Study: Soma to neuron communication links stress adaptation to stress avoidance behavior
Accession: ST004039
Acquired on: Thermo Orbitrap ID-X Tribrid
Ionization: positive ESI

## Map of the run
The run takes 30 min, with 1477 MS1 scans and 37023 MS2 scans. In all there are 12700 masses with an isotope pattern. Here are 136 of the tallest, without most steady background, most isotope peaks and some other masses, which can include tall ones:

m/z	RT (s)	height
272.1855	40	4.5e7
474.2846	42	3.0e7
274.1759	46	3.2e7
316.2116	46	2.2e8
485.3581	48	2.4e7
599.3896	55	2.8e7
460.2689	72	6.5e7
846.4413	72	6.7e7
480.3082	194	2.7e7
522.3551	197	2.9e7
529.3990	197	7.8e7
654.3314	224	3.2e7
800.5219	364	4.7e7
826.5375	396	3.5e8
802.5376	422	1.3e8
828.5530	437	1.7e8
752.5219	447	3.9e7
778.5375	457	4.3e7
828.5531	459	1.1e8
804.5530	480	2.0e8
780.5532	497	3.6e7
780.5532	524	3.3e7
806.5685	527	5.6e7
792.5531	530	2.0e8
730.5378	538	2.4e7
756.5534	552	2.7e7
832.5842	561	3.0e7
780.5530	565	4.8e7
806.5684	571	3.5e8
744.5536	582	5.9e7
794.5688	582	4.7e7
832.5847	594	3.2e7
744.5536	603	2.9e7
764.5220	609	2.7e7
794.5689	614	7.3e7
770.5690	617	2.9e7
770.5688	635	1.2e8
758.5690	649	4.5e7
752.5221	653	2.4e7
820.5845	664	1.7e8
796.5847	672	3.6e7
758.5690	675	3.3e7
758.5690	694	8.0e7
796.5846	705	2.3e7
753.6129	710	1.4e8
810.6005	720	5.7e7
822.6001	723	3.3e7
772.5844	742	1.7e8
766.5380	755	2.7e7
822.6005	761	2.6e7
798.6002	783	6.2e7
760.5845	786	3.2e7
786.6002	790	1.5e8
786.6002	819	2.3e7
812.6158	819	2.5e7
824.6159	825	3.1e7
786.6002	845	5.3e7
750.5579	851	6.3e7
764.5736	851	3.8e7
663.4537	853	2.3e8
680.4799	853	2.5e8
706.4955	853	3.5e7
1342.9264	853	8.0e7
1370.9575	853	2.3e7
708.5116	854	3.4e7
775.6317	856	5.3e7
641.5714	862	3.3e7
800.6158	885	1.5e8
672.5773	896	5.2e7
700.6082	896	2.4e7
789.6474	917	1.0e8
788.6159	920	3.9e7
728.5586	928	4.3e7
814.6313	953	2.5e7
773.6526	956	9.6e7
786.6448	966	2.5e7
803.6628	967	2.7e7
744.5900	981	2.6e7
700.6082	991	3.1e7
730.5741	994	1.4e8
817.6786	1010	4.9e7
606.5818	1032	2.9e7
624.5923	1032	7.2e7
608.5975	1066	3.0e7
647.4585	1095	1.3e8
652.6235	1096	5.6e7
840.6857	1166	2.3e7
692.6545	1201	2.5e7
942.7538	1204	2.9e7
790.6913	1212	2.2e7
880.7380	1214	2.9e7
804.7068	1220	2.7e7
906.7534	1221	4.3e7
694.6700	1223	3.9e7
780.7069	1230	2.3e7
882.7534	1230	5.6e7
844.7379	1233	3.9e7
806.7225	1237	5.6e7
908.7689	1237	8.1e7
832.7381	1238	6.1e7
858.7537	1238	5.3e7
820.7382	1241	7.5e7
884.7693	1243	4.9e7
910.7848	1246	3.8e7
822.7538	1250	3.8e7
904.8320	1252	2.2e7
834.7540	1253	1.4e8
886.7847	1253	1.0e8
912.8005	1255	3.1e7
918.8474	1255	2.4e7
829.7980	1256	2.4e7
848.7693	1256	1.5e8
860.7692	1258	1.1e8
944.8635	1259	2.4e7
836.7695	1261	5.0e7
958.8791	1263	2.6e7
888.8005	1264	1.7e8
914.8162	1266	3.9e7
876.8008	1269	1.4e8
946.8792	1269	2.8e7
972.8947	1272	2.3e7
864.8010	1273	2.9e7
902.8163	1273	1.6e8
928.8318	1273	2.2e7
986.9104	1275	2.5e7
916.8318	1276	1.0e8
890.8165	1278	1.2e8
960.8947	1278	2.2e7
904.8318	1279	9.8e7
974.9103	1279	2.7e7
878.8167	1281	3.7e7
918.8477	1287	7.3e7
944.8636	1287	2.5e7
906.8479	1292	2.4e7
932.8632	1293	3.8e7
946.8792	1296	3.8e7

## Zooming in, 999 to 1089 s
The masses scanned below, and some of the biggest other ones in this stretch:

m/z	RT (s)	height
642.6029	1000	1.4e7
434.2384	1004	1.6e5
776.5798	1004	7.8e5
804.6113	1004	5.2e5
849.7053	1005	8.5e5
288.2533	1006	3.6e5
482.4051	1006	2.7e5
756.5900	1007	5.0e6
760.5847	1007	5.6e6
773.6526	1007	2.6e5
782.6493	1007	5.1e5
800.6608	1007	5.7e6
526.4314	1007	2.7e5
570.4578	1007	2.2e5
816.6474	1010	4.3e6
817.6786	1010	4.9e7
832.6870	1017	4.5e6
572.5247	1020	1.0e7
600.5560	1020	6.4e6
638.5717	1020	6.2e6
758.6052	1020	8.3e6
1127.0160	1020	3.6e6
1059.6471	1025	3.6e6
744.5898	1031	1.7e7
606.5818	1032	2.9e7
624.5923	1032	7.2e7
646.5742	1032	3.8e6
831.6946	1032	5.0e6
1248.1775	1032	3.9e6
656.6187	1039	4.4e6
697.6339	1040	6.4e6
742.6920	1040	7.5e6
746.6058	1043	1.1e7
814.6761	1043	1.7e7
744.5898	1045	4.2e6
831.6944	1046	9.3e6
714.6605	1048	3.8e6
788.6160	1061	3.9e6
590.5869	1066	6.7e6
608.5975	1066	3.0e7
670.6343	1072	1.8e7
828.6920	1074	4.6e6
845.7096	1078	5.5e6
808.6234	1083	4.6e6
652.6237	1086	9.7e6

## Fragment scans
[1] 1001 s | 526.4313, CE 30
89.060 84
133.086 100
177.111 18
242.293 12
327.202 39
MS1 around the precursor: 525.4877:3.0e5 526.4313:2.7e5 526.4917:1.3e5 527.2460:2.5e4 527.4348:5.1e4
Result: C27H60NO8+; most likely C27H56O8 as [M+NH4]+. No structure assigned.
Candidates for C27H56O8 [M+NH4]+, with the chance of each:
CCCCCCCCCCCCCOCCOCCOCCOCCOCCOCCOCCO (0.19)
CCCCCCCCCCCC(C)OCCOCCOCCOCCOCCOCCOCCO (in silico) (0.10)
other (0.71)
Fragment ions:
327.202 C14H31O8+

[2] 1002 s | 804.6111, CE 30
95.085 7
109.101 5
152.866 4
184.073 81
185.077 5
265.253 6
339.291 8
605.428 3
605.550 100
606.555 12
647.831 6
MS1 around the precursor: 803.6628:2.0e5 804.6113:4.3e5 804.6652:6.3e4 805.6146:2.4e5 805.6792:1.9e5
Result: Best ion formula, uncertain: C44H87NO9P+.
Fragment ions:
95.085 C7H11+
109.101 C8H13+
184.073 C5H15NO4P+
265.253 C18H33O+
605.550 C39H73O4+

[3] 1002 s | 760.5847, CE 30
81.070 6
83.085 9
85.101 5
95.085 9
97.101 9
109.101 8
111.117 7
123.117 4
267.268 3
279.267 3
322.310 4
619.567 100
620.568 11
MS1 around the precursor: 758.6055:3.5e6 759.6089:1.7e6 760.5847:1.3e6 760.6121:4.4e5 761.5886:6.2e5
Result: Level 3: PE 37:1 | C42H82NO8P | [M+H]+.
Fragment ions:
81.070 C6H9+
83.085 C6H11+
85.101 C6H13+
95.085 C7H11+
97.101 C7H13+
109.101 C8H13+
111.117 C8H15+
123.117 C9H15+
619.567 C40H75O4+

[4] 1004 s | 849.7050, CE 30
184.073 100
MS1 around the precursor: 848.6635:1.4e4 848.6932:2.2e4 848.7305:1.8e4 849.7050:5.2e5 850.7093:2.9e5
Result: Ion formula C47H98N2O8P+; adduct and structure open.
Fragment ions:
184.073 C5H15NO4P+

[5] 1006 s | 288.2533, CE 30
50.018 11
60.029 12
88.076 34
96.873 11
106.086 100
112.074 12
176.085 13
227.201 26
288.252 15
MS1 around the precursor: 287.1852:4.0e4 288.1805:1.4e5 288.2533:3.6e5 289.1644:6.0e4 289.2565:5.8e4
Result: [M+H]+ of C16H33NO3: Lauryl diethanolamide, CCCCCCCCCCCC(=O)N(CCO)CCO, or an isomer much like it. Likely class: Fatty Acyls.
Candidates for C16H33NO3 [M+H]+, with the chance of each:
Lauryl diethanolamide, CCCCCCCCCCCC(=O)N(CCO)CCO (0.15)
other (0.85)
Fragment ions:
88.076 C4H10NO+
106.086 C4H12NO2+
227.201 C14H27O2+
288.252 C16H34NO3+ (precursor)

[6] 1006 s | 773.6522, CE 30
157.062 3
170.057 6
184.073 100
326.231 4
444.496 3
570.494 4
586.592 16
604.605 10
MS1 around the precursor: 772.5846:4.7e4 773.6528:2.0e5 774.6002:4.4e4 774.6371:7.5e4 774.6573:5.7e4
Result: Level 3: SM 39:1;O2 | C44H89N2O6P | [M+H]+. Sum composition; the individual chains are not resolved.
Fragment ions:
170.057 C4H13NO4P+
184.073 C5H15NO4P+
586.592 C40H76NO+

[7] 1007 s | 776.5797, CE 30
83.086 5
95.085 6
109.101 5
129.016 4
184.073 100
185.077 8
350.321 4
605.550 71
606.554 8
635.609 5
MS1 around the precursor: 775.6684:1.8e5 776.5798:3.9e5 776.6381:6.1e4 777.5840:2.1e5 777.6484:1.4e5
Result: Lipid PS O-36:1 (C42H82NO9P, [M+H]+); chains and positions are not fixed.
Fragment ions:
83.086 C6H11+
95.085 C7H11+
109.101 C8H13+
184.073 C5H15NO4P+
605.550 C39H73O4+

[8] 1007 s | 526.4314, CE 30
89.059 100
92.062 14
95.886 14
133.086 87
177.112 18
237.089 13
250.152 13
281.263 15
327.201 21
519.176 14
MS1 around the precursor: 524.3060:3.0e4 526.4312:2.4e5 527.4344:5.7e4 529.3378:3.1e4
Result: C27H60NO8+; most likely C27H56O8 as [M+NH4]+. No structure assigned.
Candidates for C27H56O8 [M+NH4]+, with the chance of each:
CCCCCCCCCCCCCOCCOCCOCCOCCOCCOCCOCCO (0.19)
CCCCCCCCCCCC(C)OCCOCCOCCOCCOCCOCCOCCO (in silico) (0.10)
other (0.71)
Fragment ions:
92.062 C7H8+•
327.201 C14H31O8+

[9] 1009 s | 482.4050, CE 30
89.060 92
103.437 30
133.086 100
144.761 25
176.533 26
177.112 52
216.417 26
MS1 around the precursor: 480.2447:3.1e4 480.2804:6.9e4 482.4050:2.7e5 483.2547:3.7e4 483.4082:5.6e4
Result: C25H56NO7+; most likely C25H52O7 as [M+NH4]+. No structure assigned. Likely class: Organooxygen compounds. This scan alone may not settle the call.

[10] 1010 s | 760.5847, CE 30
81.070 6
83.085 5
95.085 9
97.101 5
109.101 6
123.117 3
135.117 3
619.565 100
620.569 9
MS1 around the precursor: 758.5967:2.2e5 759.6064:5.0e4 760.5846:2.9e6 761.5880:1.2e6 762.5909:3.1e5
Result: [M+H]+ of PE 37:1, C42H82NO8P (rule-based lipid annotation).
Fragment ions:
81.070 C6H9+
83.085 C6H11+
95.085 C7H11+
97.101 C7H13+
109.101 C8H13+
619.565 C40H75O4+

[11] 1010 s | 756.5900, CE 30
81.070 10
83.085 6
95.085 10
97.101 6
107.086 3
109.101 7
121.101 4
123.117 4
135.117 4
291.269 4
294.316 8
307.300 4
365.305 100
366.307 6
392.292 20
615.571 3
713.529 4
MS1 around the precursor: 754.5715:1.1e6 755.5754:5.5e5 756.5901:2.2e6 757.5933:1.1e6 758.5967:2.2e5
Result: Ion formula C43H83NO7P+; adduct and structure open.
Fragment ions:
81.070 C6H9+
83.085 C6H11+
95.085 C7H11+
97.101 C7H13+
109.101 C8H13+
294.316 C20H40N+
365.305 C23H41O3+
392.292 C20H43NO4P+

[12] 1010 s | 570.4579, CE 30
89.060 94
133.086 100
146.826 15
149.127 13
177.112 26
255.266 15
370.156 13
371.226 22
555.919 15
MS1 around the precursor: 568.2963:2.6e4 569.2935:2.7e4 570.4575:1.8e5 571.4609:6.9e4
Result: C29H64NO9+; most likely C29H60O9 as [M+NH4]+. No structure assigned. Likely class: Organooxygen compounds.
Candidates for C29H60O9 [M+NH4]+, with the chance of each:
CCCCCCCCCCCC(C)OCCOCCOCCOCCOCCOCCOCCOCCO (0.26)
CCCCCCCCCCCCCOCCOCCOCCOCCOCCOCCOCCOCCO (0.14)
CCCCCCCCCCC(CC)OCCOCCOCCOCCOCCOCCOCCOCCO (in silico) (0.04)
CCCCCCC(CCCCCC)OCCOCCOCCOCCOCCOCCOCCOCCO (in silico) (0.03)
other (0.53)
Fragment ions:
89.060 C4H9O2+
133.086 C6H13O3+
177.112 C8H17O4+
371.226 C16H35O9+

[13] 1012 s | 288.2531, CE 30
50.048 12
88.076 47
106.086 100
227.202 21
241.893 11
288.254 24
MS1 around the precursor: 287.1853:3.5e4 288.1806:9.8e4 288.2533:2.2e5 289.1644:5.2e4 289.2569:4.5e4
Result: [M+H]+ of C16H33NO3: Lauryl diethanolamide, CCCCCCCCCCCC(=O)N(CCO)CCO, or an isomer much like it.
Candidates for C16H33NO3 [M+H]+, with the chance of each:
Lauryl diethanolamide, CCCCCCCCCCCC(=O)N(CCO)CCO (0.16)
other (0.84)
Fragment ions:
88.076 C4H10NO+
106.086 C4H12NO2+
288.254 C16H34NO3+ (precursor)

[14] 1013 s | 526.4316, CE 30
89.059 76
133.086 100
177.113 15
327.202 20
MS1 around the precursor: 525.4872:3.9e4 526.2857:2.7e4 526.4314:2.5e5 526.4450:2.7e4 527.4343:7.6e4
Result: C27H60NO8+; most likely C27H56O8 as [M+NH4]+. No structure assigned. Likely class: Organooxygen compounds.
Candidates for C27H56O8 [M+NH4]+, with the chance of each:
CCCCCCCCCCCCCOCCOCCOCCOCCOCCOCCOCCO (0.19)
CCCCCCCCCCCC(C)OCCOCCOCCOCCOCCOCCOCCO (in silico) (0.10)
other (0.71)

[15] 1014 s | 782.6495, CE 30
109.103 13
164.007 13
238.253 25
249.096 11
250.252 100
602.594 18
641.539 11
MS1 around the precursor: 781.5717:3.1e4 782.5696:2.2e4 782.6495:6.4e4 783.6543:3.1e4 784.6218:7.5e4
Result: C46H88NO8+; most likely C46H87NO8 as [M+H]+. No structure assigned.
Fragment ions:
238.253 C16H32N+
249.096 C10H17O7+
250.252 C17H32N+

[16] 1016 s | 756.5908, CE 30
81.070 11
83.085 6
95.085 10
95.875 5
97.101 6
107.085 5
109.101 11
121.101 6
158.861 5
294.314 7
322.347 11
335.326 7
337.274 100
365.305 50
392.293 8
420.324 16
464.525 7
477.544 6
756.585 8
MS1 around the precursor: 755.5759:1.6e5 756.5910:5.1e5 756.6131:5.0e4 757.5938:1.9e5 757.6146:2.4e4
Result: Ion formula C43H83NO7P+; adduct and structure open.
Fragment ions:
81.070 C6H9+
83.085 C6H11+
95.085 C7H11+
97.101 C7H13+
107.085 C8H11+
109.101 C8H13+
121.101 C9H13+
294.314 C20H40N+
337.274 C21H37O3+
365.305 C23H41O3+
392.293 C27H38NO+
756.585 C43H83NO7P+ (precursor)

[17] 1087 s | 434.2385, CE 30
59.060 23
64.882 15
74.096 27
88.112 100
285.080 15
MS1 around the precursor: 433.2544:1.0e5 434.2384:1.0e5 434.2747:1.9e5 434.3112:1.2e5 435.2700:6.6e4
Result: Small ions: 88.112 C5H14N+, 74.096 C4H12N+, 59.060 C2H7N2+. The spectrum may be mixed.

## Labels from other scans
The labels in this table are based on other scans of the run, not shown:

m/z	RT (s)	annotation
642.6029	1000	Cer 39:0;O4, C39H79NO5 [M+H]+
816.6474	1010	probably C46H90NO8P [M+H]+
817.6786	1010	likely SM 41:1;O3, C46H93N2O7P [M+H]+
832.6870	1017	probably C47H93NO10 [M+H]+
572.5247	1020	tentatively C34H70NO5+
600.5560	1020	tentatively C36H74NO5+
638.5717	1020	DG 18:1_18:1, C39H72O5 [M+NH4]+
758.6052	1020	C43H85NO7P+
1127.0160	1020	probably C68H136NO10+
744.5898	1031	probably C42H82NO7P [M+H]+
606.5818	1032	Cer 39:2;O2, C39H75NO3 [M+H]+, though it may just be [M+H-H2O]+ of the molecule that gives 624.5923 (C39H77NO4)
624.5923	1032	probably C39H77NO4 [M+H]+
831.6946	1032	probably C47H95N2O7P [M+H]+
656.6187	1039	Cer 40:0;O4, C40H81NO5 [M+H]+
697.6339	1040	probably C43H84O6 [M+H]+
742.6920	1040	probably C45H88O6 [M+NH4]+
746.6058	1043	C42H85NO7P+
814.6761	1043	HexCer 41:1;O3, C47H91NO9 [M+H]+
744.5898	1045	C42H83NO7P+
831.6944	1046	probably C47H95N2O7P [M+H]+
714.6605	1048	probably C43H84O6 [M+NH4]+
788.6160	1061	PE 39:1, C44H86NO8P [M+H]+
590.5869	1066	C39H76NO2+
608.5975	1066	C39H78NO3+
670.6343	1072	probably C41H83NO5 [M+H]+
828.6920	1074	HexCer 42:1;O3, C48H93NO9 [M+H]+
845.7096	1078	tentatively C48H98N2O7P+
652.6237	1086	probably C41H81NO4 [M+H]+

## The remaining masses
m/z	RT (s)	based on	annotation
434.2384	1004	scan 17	unlabelled
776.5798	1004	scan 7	PS O-36:1, C42H82NO9P [M+H]+
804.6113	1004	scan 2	tentatively C44H87NO9P+
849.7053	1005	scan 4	C47H98N2O8P+
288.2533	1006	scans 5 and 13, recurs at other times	Lauryl diethanolamide or an isomer, C16H33NO3 [M+H]+, usually a lab contaminant (perhaps background, or a peak's tail)
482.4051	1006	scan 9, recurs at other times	probably C25H52O7 [M+NH4]+ (perhaps background, or a peak's tail)
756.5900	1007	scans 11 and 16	C43H83NO7P+
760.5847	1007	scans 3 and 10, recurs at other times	PE 37:1, C42H82NO8P [M+H]+ (perhaps background, or a peak's tail)
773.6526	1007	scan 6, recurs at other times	SM 39:1;O2, C44H89N2O6P [M+H]+ (perhaps background, or a peak's tail)
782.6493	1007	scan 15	probably C46H87NO8 [M+H]+
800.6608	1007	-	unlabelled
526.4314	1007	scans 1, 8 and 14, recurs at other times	probably C27H56O8 [M+NH4]+ (perhaps background, or a peak's tail)
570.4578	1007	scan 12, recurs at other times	probably C29H60O9 [M+NH4]+ (perhaps background, or a peak's tail)
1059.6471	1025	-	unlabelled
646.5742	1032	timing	probably [M+Na]+ of the molecule that gives 624.5923 (C39H77NO4)
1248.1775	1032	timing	probably [2M+H]+ of the molecule that gives 624.5923 (C39H77NO4)
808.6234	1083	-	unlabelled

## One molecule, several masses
- At 1032 s, 3 masses probably come from one molecule, C39H77NO4: 624.5923 [M+H]+, 646.5742 [M+Na]+ and 1248.1775 [2M+H]+.